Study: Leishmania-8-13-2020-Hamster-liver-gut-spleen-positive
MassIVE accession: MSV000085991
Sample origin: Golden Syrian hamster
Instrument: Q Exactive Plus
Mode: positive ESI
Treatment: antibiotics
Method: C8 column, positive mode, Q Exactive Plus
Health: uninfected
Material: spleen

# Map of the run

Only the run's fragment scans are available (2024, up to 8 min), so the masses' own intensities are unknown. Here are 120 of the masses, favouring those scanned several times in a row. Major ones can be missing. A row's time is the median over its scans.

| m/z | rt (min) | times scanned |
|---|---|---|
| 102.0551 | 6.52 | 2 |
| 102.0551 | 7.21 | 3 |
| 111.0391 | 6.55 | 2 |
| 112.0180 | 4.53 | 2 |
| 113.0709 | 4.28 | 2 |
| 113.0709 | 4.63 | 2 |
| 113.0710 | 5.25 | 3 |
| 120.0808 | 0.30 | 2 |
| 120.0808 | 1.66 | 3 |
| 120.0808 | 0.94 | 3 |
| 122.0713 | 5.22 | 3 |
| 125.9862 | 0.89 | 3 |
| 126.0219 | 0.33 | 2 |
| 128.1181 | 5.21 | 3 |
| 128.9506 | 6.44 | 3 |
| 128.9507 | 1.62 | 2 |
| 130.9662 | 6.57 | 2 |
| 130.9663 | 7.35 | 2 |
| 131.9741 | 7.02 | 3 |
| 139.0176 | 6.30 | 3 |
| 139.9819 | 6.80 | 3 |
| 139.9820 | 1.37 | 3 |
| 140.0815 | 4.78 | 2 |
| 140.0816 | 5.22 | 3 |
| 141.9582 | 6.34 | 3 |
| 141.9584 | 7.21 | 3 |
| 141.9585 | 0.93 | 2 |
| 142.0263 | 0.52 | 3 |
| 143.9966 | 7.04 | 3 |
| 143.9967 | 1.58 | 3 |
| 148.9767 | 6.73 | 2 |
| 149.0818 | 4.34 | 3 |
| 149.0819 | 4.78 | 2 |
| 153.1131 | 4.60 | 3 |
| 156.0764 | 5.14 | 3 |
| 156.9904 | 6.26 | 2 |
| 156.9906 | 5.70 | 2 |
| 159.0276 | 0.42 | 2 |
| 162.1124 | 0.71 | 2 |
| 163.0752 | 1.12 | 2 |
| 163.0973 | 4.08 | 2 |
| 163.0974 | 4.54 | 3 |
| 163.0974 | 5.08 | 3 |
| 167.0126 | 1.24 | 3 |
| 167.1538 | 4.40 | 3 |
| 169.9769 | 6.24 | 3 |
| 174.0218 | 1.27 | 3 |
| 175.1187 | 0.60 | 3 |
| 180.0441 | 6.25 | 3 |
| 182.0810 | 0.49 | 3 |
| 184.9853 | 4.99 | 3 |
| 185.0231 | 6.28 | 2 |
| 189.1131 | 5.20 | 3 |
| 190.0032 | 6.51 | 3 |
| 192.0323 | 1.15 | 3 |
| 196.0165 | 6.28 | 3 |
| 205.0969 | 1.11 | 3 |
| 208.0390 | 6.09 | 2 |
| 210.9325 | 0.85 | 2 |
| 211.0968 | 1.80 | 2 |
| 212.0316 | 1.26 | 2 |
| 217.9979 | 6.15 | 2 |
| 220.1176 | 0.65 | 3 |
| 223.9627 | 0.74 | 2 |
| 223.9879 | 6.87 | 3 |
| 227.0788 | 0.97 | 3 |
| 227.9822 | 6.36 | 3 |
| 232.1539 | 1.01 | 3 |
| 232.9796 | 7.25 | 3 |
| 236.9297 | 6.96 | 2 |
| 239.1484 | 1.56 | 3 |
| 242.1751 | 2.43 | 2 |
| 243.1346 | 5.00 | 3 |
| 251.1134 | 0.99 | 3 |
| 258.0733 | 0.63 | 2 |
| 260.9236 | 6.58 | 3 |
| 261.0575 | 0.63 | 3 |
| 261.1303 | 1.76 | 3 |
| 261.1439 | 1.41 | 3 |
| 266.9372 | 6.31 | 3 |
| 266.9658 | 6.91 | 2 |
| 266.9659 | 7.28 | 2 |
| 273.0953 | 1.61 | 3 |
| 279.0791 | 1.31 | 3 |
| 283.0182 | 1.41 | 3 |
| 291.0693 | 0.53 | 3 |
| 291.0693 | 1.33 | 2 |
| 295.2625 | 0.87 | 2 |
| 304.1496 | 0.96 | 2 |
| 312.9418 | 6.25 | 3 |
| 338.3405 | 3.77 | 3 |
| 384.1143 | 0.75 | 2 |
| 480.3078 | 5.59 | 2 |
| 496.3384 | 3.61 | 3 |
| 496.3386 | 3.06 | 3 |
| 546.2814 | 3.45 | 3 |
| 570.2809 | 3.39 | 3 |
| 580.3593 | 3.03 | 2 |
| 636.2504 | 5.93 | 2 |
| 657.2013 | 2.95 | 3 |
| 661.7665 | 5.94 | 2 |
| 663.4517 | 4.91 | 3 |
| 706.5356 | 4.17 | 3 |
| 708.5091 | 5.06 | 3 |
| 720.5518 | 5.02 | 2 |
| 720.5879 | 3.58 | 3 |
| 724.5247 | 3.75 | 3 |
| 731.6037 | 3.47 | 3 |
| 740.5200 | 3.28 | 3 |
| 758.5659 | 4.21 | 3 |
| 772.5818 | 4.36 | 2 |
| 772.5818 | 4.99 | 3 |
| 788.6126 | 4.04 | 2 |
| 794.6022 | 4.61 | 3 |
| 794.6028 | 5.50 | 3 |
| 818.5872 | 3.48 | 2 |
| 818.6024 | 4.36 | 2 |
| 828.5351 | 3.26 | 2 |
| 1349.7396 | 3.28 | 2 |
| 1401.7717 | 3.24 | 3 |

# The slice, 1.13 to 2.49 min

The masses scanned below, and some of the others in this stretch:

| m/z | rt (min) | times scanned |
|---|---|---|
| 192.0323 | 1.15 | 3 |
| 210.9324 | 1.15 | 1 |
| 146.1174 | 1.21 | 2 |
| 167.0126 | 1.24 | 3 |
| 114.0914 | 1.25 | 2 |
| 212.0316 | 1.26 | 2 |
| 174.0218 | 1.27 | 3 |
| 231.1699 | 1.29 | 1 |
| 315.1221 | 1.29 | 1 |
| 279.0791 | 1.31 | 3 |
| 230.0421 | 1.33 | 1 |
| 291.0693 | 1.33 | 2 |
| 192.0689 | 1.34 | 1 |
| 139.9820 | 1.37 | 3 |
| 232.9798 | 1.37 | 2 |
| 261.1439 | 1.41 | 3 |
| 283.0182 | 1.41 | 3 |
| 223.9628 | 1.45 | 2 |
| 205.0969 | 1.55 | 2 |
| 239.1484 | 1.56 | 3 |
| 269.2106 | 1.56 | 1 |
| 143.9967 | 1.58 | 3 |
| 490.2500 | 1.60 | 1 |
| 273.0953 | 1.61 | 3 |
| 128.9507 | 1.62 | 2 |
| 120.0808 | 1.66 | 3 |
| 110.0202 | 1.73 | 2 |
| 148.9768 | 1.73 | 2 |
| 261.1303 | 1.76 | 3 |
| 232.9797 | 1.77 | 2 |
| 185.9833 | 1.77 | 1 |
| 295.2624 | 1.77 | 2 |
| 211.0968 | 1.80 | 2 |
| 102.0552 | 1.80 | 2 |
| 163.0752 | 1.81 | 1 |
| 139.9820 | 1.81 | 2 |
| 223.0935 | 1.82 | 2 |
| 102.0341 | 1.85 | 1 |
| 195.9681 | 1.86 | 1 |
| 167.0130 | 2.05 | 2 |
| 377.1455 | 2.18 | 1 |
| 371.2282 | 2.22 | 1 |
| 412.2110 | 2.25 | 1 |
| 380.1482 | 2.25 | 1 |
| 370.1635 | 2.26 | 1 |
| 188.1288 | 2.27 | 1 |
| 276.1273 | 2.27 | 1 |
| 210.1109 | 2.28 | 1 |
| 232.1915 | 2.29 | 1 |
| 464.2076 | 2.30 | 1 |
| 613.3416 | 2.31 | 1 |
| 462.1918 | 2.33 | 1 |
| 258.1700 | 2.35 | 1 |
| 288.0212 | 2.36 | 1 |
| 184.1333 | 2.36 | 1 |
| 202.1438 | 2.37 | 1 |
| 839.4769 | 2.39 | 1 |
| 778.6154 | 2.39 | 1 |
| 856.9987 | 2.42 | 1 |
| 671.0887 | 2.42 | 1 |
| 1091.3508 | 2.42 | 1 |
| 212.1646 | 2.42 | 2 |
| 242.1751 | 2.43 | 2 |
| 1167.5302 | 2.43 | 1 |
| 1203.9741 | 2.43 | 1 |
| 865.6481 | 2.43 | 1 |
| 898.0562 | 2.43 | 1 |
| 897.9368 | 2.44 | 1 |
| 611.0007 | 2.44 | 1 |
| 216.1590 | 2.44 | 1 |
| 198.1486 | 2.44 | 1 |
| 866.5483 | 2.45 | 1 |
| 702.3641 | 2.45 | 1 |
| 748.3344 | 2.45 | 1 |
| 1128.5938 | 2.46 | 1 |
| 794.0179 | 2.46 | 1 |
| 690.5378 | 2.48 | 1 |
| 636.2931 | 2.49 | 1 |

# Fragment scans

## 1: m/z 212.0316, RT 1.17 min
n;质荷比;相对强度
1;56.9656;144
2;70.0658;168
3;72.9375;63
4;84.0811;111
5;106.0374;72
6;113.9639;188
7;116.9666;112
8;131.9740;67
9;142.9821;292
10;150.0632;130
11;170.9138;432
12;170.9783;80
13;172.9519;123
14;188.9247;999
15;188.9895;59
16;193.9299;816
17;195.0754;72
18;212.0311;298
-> Likely inorganic or metal-containing ion. (p = 0.80)

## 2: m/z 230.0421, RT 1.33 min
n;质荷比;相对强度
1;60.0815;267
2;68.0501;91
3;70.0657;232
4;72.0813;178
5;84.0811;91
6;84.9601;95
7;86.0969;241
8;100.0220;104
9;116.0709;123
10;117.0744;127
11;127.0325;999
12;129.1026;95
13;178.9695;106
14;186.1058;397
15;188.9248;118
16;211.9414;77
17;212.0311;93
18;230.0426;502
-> By mass alone: 116.0709 C5H10NO2+, 72.0813 C4H10N+, 70.0657 C4H8N+, 68.0501 C4H6N+, 60.0815 C3H10N+. Commonly read as 70.0657 (proline immonium), though other structures fit.

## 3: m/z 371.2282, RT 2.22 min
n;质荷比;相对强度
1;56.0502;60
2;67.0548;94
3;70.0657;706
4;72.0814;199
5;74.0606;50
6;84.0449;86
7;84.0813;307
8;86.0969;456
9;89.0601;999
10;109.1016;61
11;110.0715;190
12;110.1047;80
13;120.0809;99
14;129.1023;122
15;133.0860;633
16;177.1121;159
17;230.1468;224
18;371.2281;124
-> Tentative formulas, best first: C17H31N4O5+ 0.23. By mass alone: 120.0809 C8H10N+, 109.1016 C8H13+, 89.0601 C4H9O2+, 86.0969 C5H12N+, 84.0813 C5H10N+, 84.0449 C4H6NO+, 74.0606 C3H8NO+, 72.0814 C4H10N+, 70.0657 C4H8N+, 67.0548 C5H7+, 56.0502 C3H6N+. Commonly read as 89.0601 (polyethylene glycol unit), 86.0969 (leucine or isoleucine immonium), 84.0813 (lysine or pipecolate immonium), though other structures fit.

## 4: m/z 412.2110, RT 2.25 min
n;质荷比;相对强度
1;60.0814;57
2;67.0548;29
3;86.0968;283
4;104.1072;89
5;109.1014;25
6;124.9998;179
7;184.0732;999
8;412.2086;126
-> Tentatively the lipid LPC 9:1;O (C17H34NO8P, [M+H]+). (p = 0.75).
Peaks:
m/z 60.0814 C3H10N+
m/z 86.0968 C5H12N+
m/z 104.1072 C5H14NO+
m/z 124.9998 C2H6O4P+
m/z 184.0732 C5H15NO4P+
m/z 412.2086 C17H35NO8P+ precursor

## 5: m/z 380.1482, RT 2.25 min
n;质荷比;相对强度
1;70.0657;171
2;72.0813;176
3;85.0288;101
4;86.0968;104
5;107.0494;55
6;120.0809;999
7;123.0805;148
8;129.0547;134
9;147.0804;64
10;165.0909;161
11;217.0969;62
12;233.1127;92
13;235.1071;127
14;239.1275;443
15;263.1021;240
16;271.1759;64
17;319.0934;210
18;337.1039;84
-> Tentative formulas, best first: C14H26N3O7S+ 0.08. By mass alone: 120.0809 C8H10N+, 86.0968 C5H12N+, 85.0288 C4H5O2+, 72.0813 C4H10N+, 70.0657 C4H8N+. Commonly read as 120.0809 (phenylalanine immonium), 70.0657 (proline immonium), though other structures fit.

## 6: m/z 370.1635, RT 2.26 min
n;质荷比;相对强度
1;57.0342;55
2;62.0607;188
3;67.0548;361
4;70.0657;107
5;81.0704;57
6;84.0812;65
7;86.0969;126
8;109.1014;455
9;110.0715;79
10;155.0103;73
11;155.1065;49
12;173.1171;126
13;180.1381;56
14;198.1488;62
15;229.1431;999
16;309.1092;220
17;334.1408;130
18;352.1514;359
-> Tentatively the lipid LPE 9:1;O (C14H28NO8P, [M+H]+). (p = 0.94).
Peaks:
m/z 57.0342 C3H5O+
m/z 62.0607 C2H8NO+
m/z 67.0548 C5H7+
m/z 70.0657 C4H8N+
m/z 81.0704 C6H9+
m/z 84.0812 C5H10N+
m/z 86.0969 C5H12N+
m/z 109.1014 C8H13+
m/z 155.0103 C3H8O5P+
m/z 155.1065 C9H15O2+
m/z 173.1171 C9H17O3+
m/z 180.1381 C11H18NO+
m/z 198.1488 C11H20NO2+
m/z 229.1431 C12H21O4+
m/z 309.1092 C12H22O7P+ (C2H7NO lost)
m/z 334.1408 C14H25NO6P+ (2 H2O lost)
m/z 352.1514 C14H27NO7P+ (H2O lost)

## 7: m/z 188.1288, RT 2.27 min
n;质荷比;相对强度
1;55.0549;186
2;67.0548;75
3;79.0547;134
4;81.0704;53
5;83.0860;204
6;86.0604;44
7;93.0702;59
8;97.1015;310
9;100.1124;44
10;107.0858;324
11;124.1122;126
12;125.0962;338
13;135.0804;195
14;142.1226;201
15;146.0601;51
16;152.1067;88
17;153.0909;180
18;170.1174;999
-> Tentatively 9-amino-9-oxononanoic acid, NC(=O)CCCCCCCC(=O)O (C9H17NO3, [M+H]+). (p = 0.52).
Structure candidates for C9H17NO3 [M+H]+, most likely first:
0.52 9-amino-9-oxononanoic acid, NC(=O)CCCCCCCC(=O)O
0.07 8-amino-7-oxononanoic acid, CC(N)C(=O)CCCCCC(=O)O
0.05 8-amino-2-methyl-8-oxooctanoic acid, CC(CCCCCC(N)=O)C(=O)O
0.36 not listed
Peaks:
m/z 55.0549 C4H7+
m/z 67.0548 C5H7+
m/z 79.0547 C6H7+
m/z 81.0704 C6H9+
m/z 83.0860 C6H11+
m/z 86.0604 C4H8NO+
m/z 93.0702 C7H9+
m/z 97.1015 C7H13+ (C2H5NO3 lost)
m/z 100.1124 C6H14N+ (C3H4O3 lost)
m/z 107.0858 C8H11+
m/z 124.1122 C8H14N+ (CH2O2 + H2O lost)
m/z 125.0962 C8H13O+ (CH5NO2 lost)
m/z 135.0804 C9H11O+ (2 H2O + NH3 lost)
m/z 142.1226 C8H16NO+ (CH2O2 lost)
m/z 152.1067 C9H14NO+ (2 H2O lost)
m/z 153.0909 C9H13O2+ (H2O + NH3 lost)
m/z 170.1174 C9H16NO2+ (H2O lost)

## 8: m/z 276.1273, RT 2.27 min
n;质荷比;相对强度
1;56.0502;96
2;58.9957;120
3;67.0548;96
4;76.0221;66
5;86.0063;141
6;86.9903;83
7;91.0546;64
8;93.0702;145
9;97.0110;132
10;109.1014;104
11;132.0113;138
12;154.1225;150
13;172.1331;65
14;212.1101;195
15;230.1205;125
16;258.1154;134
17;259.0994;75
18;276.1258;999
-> Tentatively 2-(7-carboxyheptyl)-1,3-thiazolidine-4-carboxylic acid, O=C(O)CCCCCCCC1NC(C(=O)O)CS1 (C12H21NO4S, [M+H]+). (p = 0.68).
Structure candidates for C12H21NO4S [M+H]+, most likely first:
0.68 2-(7-carboxyheptyl)-1,3-thiazolidine-4-carboxylic acid, O=C(O)CCCCCCCC1NC(C(=O)O)CS1
0.32 not listed
Peaks:
m/z 56.0502 C3H6N+
m/z 58.9957 C2H3S+
m/z 67.0548 C5H7+
m/z 76.0221 C2H6NS+
m/z 86.0063 C3H4NS+
m/z 86.9903 C3H3OS+
m/z 91.0546 C7H7+
m/z 93.0702 C7H9+
m/z 97.0110 C5H5S+
m/z 109.1014 C8H13+
m/z 132.0113 C4H6NO2S+
m/z 154.1225 C9H16NO+
m/z 172.1331 C9H18NO2+
m/z 212.1101 C11H18NOS+ (CH2O2 + H2O lost)
m/z 230.1205 C11H20NO2S+ (CH2O2 lost)
m/z 258.1154 C12H20NO3S+ (H2O lost)
m/z 259.0994 C12H19O4S+ (NH3 lost)
m/z 276.1258 C12H22NO4S+ precursor

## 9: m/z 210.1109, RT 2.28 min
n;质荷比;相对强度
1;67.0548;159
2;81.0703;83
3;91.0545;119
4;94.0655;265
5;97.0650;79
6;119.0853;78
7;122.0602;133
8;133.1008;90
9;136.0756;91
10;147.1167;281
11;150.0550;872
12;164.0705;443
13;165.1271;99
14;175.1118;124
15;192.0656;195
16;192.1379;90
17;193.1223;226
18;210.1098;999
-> Comes out with scan 7, and the two masses fit one molecule, C9H17NO3, as [M+H]+ there and [M+Na]+ here. The ion is then C9H17NNaO3+.

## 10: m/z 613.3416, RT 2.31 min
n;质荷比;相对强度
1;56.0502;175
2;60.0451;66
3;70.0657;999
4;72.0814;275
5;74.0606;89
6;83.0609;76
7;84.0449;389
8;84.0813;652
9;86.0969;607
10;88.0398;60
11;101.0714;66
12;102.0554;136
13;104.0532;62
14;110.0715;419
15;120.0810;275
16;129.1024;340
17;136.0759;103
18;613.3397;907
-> By mass alone: 120.0810 C8H10N+, 102.0554 C4H8NO2+, 101.0714 C4H9N2O+, 88.0398 C3H6NO2+, 86.0969 C5H12N+, 84.0813 C5H10N+, 84.0449 C4H6NO+, 83.0609 C4H7N2+, 74.0606 C3H8NO+, 72.0814 C4H10N+, 70.0657 C4H8N+, 60.0451 C2H6NO+, 56.0502 C3H6N+. Commonly read as 120.0810 (phenylalanine immonium), 86.0969 (leucine or isoleucine immonium), 84.0813 (lysine or pipecolate immonium), though other structures fit.

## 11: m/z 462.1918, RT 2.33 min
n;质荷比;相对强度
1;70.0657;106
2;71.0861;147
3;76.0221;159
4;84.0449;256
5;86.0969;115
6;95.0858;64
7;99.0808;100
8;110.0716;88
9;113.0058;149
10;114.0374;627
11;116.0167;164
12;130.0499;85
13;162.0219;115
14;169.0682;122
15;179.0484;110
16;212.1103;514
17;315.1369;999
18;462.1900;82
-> Tentative composition C19H32N3O8S+. (p = 0.66).
Peaks:
m/z 70.0657 C4H8N+
m/z 71.0861 C5H11+
m/z 76.0221 C2H6NS+
m/z 84.0449 C4H6NO+
m/z 86.0969 C5H12N+
m/z 95.0858 C7H11+
m/z 99.0808 C6H11O+
m/z 110.0716 C5H8N3+
m/z 113.0058 C5H5OS+
m/z 114.0374 C5H8NS+
m/z 116.0167 C4H6NOS+
m/z 130.0499 C5H8NO3+
m/z 162.0219 C5H8NO3S+
m/z 169.0682 C9H13OS+
m/z 212.1103 C11H18NOS+
m/z 315.1369 C14H23N2O4S+
m/z 462.1900 C19H32N3O8S+ precursor

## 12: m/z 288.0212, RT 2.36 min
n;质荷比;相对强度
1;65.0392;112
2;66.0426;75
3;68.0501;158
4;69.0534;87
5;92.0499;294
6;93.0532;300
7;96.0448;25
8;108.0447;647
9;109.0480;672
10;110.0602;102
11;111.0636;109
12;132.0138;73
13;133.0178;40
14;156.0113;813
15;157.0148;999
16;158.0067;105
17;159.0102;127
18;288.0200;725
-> Tentative composition C10H11ClN3O3S+. A better scan would help confirm this. (p = 0.85).
Peaks:
m/z 65.0392 C5H5+
m/z 68.0501 C4H6N+
m/z 92.0499 C6H6N+
m/z 108.0447 C6H6NO+
m/z 110.0602 C6H8NO+
m/z 156.0113 C6H6NO2S+
m/z 159.0102 C4H5N3O2S+•
m/z 288.0200 C10H11ClN3O3S+ precursor

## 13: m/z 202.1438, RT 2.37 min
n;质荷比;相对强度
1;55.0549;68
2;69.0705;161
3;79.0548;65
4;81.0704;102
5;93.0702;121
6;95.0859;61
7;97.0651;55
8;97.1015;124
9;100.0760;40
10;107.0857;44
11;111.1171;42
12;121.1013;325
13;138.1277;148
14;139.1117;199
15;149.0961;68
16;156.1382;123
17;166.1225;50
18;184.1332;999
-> Tentatively 10-amino-10-oxodecanoic acid, NC(=O)CCCCCCCCC(=O)O (C10H19NO3, [M+H]+). (p = 0.61).
Structure candidates for C10H19NO3 [M+H]+, most likely first:
0.61 10-amino-10-oxodecanoic acid, NC(=O)CCCCCCCCC(=O)O
0.08 8-amino-3,6-dimethyl-8-oxooctanoic acid, CC(CCC(C)CC(=O)O)CC(N)=O
0.31 not listed
Peaks:
m/z 55.0549 C4H7+
m/z 69.0705 C5H9+
m/z 79.0548 C6H7+
m/z 81.0704 C6H9+
m/z 93.0702 C7H9+
m/z 95.0859 C7H11+
m/z 97.0651 C6H9O+
m/z 97.1015 C7H13+
m/z 107.0857 C8H11+
m/z 111.1171 C8H15+ (C2H5NO3 lost)
m/z 121.1013 C9H13+
m/z 138.1277 C9H16N+ (CH2O2 + H2O lost)
m/z 139.1117 C9H15O+ (CH5NO2 lost)
m/z 149.0961 C10H13O+ (2 H2O + NH3 lost)
m/z 156.1382 C9H18NO+ (CH2O2 lost)
m/z 166.1225 C10H16NO+ (2 H2O lost)
m/z 184.1332 C10H18NO2+ (H2O lost)

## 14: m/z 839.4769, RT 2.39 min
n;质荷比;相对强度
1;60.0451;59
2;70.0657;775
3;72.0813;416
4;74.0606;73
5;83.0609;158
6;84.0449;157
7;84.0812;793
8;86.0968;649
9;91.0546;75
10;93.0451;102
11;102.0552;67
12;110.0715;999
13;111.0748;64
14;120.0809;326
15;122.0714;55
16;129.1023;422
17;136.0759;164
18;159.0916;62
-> By mass alone: 159.0916 C10H11N2+, 120.0809 C8H10N+, 102.0552 C4H8NO2+, 93.0451 C5H5N2+, 91.0546 C7H7+, 86.0968 C5H12N+, 84.0812 C5H10N+, 84.0449 C4H6NO+, 83.0609 C4H7N2+, 74.0606 C3H8NO+, 72.0813 C4H10N+, 70.0657 C4H8N+, 60.0451 C2H6NO+. Commonly read as 120.0809 (phenylalanine immonium), 86.0968 (leucine or isoleucine immonium), 84.0812 (lysine or pipecolate immonium), though other structures fit.

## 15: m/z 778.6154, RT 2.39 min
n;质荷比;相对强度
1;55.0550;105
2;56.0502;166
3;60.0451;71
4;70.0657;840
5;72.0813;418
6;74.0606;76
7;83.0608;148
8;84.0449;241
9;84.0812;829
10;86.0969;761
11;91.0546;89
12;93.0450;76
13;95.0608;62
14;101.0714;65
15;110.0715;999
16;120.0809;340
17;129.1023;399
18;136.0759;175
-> By mass alone: 120.0809 C8H10N+, 101.0714 C4H9N2O+, 95.0608 C5H7N2+, 93.0450 C5H5N2+, 91.0546 C7H7+, 86.0969 C5H12N+, 84.0812 C5H10N+, 84.0449 C4H6NO+, 83.0608 C4H7N2+, 74.0606 C3H8NO+, 72.0813 C4H10N+, 70.0657 C4H8N+, 60.0451 C2H6NO+, 56.0502 C3H6N+, 55.0550 C4H7+. Commonly read as 120.0809 (phenylalanine immonium), 86.0969 (leucine or isoleucine immonium), 84.0812 (lysine or pipecolate immonium), though other structures fit.

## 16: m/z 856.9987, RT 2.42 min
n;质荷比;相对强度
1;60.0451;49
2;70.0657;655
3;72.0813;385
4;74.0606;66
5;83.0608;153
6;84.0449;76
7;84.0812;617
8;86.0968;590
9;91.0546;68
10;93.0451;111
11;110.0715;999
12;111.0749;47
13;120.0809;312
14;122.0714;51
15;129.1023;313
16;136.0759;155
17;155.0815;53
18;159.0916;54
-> By mass alone: 159.0916 C10H11N2+, 120.0809 C8H10N+, 93.0451 C5H5N2+, 91.0546 C7H7+, 86.0968 C5H12N+, 84.0812 C5H10N+, 84.0449 C4H6NO+, 83.0608 C4H7N2+, 74.0606 C3H8NO+, 72.0813 C4H10N+, 70.0657 C4H8N+. Commonly read as 120.0809 (phenylalanine immonium), 86.0968 (leucine or isoleucine immonium), 84.0812 (lysine or pipecolate immonium), though other structures fit.

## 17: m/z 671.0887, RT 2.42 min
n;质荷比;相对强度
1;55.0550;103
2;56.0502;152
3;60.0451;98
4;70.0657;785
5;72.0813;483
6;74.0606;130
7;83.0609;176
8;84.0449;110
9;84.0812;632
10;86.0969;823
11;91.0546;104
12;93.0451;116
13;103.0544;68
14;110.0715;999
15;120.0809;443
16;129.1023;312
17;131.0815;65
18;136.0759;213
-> By mass alone: 131.0815 C5H11N2O2+, 120.0809 C8H10N+, 103.0544 C8H7+, 93.0451 C5H5N2+, 91.0546 C7H7+, 86.0969 C5H12N+, 84.0812 C5H10N+, 84.0449 C4H6NO+, 83.0609 C4H7N2+, 74.0606 C3H8NO+, 72.0813 C4H10N+, 70.0657 C4H8N+, 60.0451 C2H6NO+, 56.0502 C3H6N+, 55.0550 C4H7+. Commonly read as 120.0809 (phenylalanine immonium), 86.0969 (leucine or isoleucine immonium), 84.0812 (lysine or pipecolate immonium), though other structures fit.

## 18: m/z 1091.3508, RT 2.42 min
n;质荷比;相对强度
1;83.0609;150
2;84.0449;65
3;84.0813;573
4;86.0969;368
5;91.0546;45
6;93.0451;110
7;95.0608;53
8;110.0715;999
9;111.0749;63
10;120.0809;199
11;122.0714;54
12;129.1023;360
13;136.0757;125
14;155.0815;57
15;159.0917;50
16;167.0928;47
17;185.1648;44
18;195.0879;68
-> By mass alone: 120.0809 C8H10N+, 95.0608 C5H7N2+, 93.0451 C5H5N2+, 86.0969 C5H12N+, 84.0813 C5H10N+, 84.0449 C4H6NO+, 83.0609 C4H7N2+. Commonly read as 120.0809 (phenylalanine immonium), 86.0969 (leucine or isoleucine immonium), 84.0813 (lysine or pipecolate immonium), though other structures fit.

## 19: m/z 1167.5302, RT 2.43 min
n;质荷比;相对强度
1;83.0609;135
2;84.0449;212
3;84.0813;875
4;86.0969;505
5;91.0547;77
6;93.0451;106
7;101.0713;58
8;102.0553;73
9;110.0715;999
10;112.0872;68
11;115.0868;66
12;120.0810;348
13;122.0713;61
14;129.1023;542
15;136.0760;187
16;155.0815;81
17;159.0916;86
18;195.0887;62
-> By mass alone: 159.0916 C10H11N2+, 122.0713 C6H8N3+, 120.0810 C8H10N+, 115.0868 C5H11N2O+, 102.0553 C4H8NO2+, 101.0713 C4H9N2O+, 93.0451 C5H5N2+, 91.0547 C7H7+, 86.0969 C5H12N+, 84.0813 C5H10N+, 84.0449 C4H6NO+, 83.0609 C4H7N2+. Commonly read as 120.0810 (phenylalanine immonium), 86.0969 (leucine or isoleucine immonium), 84.0813 (lysine or pipecolate immonium), though other structures fit.

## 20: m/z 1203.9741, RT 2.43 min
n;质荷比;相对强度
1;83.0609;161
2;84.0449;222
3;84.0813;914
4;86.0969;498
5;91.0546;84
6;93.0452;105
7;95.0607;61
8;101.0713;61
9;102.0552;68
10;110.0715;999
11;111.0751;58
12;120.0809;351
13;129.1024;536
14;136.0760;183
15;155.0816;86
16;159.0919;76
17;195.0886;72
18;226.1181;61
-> By mass alone: 159.0919 C10H11N2+, 120.0809 C8H10N+, 102.0552 C4H8NO2+, 101.0713 C4H9N2O+, 95.0607 C5H7N2+, 93.0452 C5H5N2+, 91.0546 C7H7+, 86.0969 C5H12N+, 84.0813 C5H10N+, 84.0449 C4H6NO+, 83.0609 C4H7N2+. Commonly read as 120.0809 (phenylalanine immonium), 86.0969 (leucine or isoleucine immonium), 84.0813 (lysine or pipecolate immonium), though other structures fit.

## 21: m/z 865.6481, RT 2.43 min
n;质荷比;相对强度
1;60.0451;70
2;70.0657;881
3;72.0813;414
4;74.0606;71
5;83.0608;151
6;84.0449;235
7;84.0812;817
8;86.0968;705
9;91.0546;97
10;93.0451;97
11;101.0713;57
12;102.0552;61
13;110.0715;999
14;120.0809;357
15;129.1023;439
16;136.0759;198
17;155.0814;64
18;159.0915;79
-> By mass alone: 159.0915 C10H11N2+, 120.0809 C8H10N+, 102.0552 C4H8NO2+, 101.0713 C4H9N2O+, 93.0451 C5H5N2+, 91.0546 C7H7+, 86.0968 C5H12N+, 84.0812 C5H10N+, 84.0449 C4H6NO+, 83.0608 C4H7N2+, 74.0606 C3H8NO+, 72.0813 C4H10N+, 70.0657 C4H8N+, 60.0451 C2H6NO+. Commonly read as 120.0809 (phenylalanine immonium), 86.0968 (leucine or isoleucine immonium), 84.0812 (lysine or pipecolate immonium), though other structures fit.

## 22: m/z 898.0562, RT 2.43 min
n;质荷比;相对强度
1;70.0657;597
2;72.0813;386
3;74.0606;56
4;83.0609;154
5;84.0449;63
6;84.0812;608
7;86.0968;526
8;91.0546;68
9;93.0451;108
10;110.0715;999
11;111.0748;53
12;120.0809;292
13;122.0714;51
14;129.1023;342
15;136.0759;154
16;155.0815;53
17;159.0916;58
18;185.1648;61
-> By mass alone: 159.0916 C10H11N2+, 120.0809 C8H10N+, 93.0451 C5H5N2+, 91.0546 C7H7+, 86.0968 C5H12N+, 84.0812 C5H10N+, 84.0449 C4H6NO+, 83.0609 C4H7N2+, 74.0606 C3H8NO+, 72.0813 C4H10N+, 70.0657 C4H8N+. Commonly read as 120.0809 (phenylalanine immonium), 86.0968 (leucine or isoleucine immonium), 84.0812 (lysine or pipecolate immonium), though other structures fit.

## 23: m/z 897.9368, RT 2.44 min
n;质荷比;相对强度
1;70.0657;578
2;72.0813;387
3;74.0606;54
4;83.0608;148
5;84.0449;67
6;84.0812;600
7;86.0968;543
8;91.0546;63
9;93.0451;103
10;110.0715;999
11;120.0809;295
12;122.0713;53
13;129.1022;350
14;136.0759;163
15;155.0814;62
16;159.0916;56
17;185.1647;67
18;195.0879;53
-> By mass alone: 159.0916 C10H11N2+, 122.0713 C6H8N3+, 120.0809 C8H10N+, 93.0451 C5H5N2+, 91.0546 C7H7+, 86.0968 C5H12N+, 84.0812 C5H10N+, 84.0449 C4H6NO+, 83.0608 C4H7N2+, 74.0606 C3H8NO+, 72.0813 C4H10N+, 70.0657 C4H8N+. Commonly read as 120.0809 (phenylalanine immonium), 86.0968 (leucine or isoleucine immonium), 84.0812 (lysine or pipecolate immonium), though other structures fit.

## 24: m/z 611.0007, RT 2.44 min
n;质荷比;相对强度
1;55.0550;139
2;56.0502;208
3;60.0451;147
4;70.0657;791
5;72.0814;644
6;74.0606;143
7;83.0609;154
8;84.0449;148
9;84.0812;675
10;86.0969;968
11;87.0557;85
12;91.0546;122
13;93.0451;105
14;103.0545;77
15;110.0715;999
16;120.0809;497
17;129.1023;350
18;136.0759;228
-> By mass alone: 120.0809 C8H10N+, 103.0545 C8H7+, 93.0451 C5H5N2+, 91.0546 C7H7+, 87.0557 C3H7N2O+, 86.0969 C5H12N+, 84.0812 C5H10N+, 84.0449 C4H6NO+, 83.0609 C4H7N2+, 74.0606 C3H8NO+, 72.0814 C4H10N+, 70.0657 C4H8N+, 60.0451 C2H6NO+, 56.0502 C3H6N+, 55.0550 C4H7+. Commonly read as 120.0809 (phenylalanine immonium), 86.0969 (leucine or isoleucine immonium), 84.0812 (lysine or pipecolate immonium), though other structures fit.

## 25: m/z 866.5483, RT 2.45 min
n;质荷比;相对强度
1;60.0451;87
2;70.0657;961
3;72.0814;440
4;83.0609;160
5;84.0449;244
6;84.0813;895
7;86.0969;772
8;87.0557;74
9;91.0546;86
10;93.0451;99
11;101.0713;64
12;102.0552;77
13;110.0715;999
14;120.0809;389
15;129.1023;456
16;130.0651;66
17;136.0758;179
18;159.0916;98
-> By mass alone: 159.0916 C10H11N2+, 130.0651 C9H8N+, 120.0809 C8H10N+, 102.0552 C4H8NO2+, 101.0713 C4H9N2O+, 93.0451 C5H5N2+, 91.0546 C7H7+, 87.0557 C3H7N2O+, 86.0969 C5H12N+, 84.0813 C5H10N+, 84.0449 C4H6NO+, 83.0609 C4H7N2+, 72.0814 C4H10N+, 70.0657 C4H8N+, 60.0451 C2H6NO+. Commonly read as 120.0809 (phenylalanine immonium), 86.0969 (leucine or isoleucine immonium), 84.0813 (lysine or pipecolate immonium), though other structures fit.

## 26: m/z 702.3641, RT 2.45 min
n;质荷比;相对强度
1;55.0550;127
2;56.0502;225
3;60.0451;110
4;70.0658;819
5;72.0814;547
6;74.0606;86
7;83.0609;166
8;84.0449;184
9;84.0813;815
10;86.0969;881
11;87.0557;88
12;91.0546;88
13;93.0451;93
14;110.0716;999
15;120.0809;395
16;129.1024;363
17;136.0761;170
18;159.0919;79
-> By mass alone: 159.0919 C10H11N2+, 120.0809 C8H10N+, 93.0451 C5H5N2+, 91.0546 C7H7+, 87.0557 C3H7N2O+, 86.0969 C5H12N+, 84.0813 C5H10N+, 84.0449 C4H6NO+, 83.0609 C4H7N2+, 74.0606 C3H8NO+, 72.0814 C4H10N+, 70.0658 C4H8N+, 60.0451 C2H6NO+, 56.0502 C3H6N+, 55.0550 C4H7+. Commonly read as 120.0809 (phenylalanine immonium), 86.0969 (leucine or isoleucine immonium), 84.0813 (lysine or pipecolate immonium), though other structures fit.

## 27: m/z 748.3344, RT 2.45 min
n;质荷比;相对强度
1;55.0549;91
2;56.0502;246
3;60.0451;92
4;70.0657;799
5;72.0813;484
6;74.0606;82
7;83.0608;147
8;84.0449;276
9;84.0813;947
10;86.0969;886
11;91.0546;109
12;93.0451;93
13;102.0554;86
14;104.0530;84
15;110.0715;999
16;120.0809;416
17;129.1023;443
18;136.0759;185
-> Tentative formulas, best first: C30H50N7O15+ 0.26. By mass alone: 120.0809 C8H10N+, 102.0554 C4H8NO2+, 93.0451 C5H5N2+, 91.0546 C7H7+, 86.0969 C5H12N+, 84.0813 C5H10N+, 84.0449 C4H6NO+, 83.0608 C4H7N2+, 74.0606 C3H8NO+, 72.0813 C4H10N+, 70.0657 C4H8N+, 60.0451 C2H6NO+, 56.0502 C3H6N+, 55.0549 C4H7+. Commonly read as 120.0809 (phenylalanine immonium), 86.0969 (leucine or isoleucine immonium), 84.0813 (lysine or pipecolate immonium), though other structures fit.

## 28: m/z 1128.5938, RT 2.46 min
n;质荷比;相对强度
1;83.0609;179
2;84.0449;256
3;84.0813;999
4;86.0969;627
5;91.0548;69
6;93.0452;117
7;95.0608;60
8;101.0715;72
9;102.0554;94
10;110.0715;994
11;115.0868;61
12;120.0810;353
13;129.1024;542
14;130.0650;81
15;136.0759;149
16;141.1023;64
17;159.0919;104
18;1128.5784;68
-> By mass alone: 159.0919 C10H11N2+, 130.0650 C9H8N+, 120.0810 C8H10N+, 115.0868 C5H11N2O+, 102.0554 C4H8NO2+, 101.0715 C4H9N2O+, 95.0608 C5H7N2+, 93.0452 C5H5N2+, 91.0548 C7H7+, 86.0969 C5H12N+, 84.0813 C5H10N+, 84.0449 C4H6NO+, 83.0609 C4H7N2+. Commonly read as 120.0810 (phenylalanine immonium), 86.0969 (leucine or isoleucine immonium), 84.0813 (lysine or pipecolate immonium), though other structures fit.

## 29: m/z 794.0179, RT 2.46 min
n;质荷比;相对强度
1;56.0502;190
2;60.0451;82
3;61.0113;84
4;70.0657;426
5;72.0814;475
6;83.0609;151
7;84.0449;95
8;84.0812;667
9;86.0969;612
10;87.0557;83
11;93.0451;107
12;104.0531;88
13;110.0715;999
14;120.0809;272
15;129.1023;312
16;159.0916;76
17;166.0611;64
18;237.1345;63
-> By mass alone: 159.0916 C10H11N2+, 120.0809 C8H10N+, 93.0451 C5H5N2+, 87.0557 C3H7N2O+, 86.0969 C5H12N+, 84.0812 C5H10N+, 84.0449 C4H6NO+, 83.0609 C4H7N2+, 72.0814 C4H10N+, 70.0657 C4H8N+, 60.0451 C2H6NO+, 56.0502 C3H6N+. Commonly read as 120.0809 (phenylalanine immonium), 86.0969 (leucine or isoleucine immonium), 84.0812 (lysine or pipecolate immonium), though other structures fit.

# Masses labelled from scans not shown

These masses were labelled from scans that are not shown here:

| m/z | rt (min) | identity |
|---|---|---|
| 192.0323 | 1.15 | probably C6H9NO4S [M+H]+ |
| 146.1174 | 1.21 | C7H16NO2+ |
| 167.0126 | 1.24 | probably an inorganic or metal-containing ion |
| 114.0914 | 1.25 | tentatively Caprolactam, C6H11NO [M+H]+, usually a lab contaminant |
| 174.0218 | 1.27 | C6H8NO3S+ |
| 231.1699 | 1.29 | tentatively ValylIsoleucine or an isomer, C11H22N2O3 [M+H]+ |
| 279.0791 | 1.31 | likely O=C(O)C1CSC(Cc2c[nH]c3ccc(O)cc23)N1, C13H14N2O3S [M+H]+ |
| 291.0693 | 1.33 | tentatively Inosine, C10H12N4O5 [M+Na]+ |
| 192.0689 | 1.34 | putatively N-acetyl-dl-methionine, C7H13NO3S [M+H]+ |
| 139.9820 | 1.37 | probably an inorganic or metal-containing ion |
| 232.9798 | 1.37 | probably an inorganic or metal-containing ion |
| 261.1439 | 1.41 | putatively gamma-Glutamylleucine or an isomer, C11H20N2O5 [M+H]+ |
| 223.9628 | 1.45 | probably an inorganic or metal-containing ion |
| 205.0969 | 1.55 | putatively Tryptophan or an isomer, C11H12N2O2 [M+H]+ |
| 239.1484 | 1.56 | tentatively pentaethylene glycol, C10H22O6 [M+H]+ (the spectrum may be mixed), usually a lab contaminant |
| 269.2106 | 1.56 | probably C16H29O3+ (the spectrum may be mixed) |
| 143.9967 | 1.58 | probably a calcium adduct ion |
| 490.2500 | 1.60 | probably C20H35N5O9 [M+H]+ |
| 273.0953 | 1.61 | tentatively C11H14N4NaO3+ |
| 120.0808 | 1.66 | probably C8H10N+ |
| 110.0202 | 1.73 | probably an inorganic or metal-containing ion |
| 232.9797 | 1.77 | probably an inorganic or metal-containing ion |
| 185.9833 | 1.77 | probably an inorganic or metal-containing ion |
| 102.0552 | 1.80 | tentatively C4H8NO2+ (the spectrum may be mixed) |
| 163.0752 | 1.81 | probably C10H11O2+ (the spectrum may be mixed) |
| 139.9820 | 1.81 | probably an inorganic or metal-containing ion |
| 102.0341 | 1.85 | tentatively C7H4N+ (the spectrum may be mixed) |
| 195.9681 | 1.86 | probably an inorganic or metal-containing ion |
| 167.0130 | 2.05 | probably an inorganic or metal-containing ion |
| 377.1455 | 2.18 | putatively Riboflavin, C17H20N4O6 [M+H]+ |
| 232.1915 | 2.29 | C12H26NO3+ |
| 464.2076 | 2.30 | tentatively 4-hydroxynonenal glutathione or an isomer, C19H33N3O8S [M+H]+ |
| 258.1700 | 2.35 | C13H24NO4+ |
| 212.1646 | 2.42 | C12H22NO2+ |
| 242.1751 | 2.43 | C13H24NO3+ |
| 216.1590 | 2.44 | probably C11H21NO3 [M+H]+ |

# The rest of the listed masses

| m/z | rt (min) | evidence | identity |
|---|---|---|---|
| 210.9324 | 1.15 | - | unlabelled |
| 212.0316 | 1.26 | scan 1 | probably an inorganic or metal-containing ion |
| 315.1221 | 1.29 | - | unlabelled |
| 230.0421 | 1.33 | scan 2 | unlabelled |
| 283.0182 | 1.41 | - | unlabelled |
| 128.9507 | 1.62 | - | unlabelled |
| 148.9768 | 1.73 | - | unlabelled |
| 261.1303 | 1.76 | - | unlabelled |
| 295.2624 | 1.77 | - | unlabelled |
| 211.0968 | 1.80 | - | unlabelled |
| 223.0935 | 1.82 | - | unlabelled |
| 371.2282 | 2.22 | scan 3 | unlabelled |
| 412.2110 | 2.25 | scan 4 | tentatively LPC 9:1;O, C17H34NO8P [M+H]+ |
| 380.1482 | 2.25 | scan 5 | unlabelled |
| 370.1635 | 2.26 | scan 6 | tentatively LPE 9:1;O, C14H28NO8P [M+H]+ |
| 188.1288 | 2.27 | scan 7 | tentatively 9-amino-9-oxononanoic acid, C9H17NO3 [M+H]+ |
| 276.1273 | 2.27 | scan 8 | tentatively 2-(7-carboxyheptyl)-1,3-thiazolidine-4-carboxylic acid, C12H21NO4S [M+H]+ |
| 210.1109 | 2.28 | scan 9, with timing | probably [M+Na]+ of the molecule that gives 188.1288 (tentatively 9-amino-9-oxononanoic acid) |
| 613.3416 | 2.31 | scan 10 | unlabelled |
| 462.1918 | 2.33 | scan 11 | tentatively C19H32N3O8S+ |
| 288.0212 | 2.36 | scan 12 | tentatively C10H11ClN3O3S+ |
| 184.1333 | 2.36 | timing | probably [M+H-H2O]+ of the molecule that gives 202.1438 (tentatively 10-amino-10-oxodecanoic acid) |
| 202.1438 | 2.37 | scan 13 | tentatively 10-amino-10-oxodecanoic acid, C10H19NO3 [M+H]+ |
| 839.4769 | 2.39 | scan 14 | unlabelled |
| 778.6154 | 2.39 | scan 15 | unlabelled |
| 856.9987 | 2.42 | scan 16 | unlabelled |
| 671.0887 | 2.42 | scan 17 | unlabelled |
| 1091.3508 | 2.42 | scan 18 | unlabelled |
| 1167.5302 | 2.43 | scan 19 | unlabelled |
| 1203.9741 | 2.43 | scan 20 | unlabelled |
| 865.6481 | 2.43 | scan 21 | unlabelled |
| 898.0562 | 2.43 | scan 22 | unlabelled |
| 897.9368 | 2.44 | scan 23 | unlabelled |
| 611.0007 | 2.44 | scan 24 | unlabelled |
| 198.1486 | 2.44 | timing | probably [M+H-H2O]+ of the molecule that gives 216.1590 (C11H21NO3) |
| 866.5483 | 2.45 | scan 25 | unlabelled |
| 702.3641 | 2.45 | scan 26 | unlabelled |
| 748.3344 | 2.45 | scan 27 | unlabelled |
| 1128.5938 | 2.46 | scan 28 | unlabelled |
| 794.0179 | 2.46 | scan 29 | unlabelled |
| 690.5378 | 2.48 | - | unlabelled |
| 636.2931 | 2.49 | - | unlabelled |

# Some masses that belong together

- At 2.27 min, 2 masses probably come from one molecule, tentatively 9-amino-9-oxononanoic acid (C9H17NO3): 188.1288 [M+H]+ and 210.1109 [M+Na]+.
- At 2.37 min, 2 masses probably come from one molecule, tentatively 10-amino-10-oxodecanoic acid (C10H19NO3): 202.1438 [M+H]+ and 184.1333 [M+H-H2O]+.
- At 2.44 min, 2 masses probably come from one molecule, C11H21NO3: 216.1590 [M+H]+ and 198.1486 [M+H-H2O]+.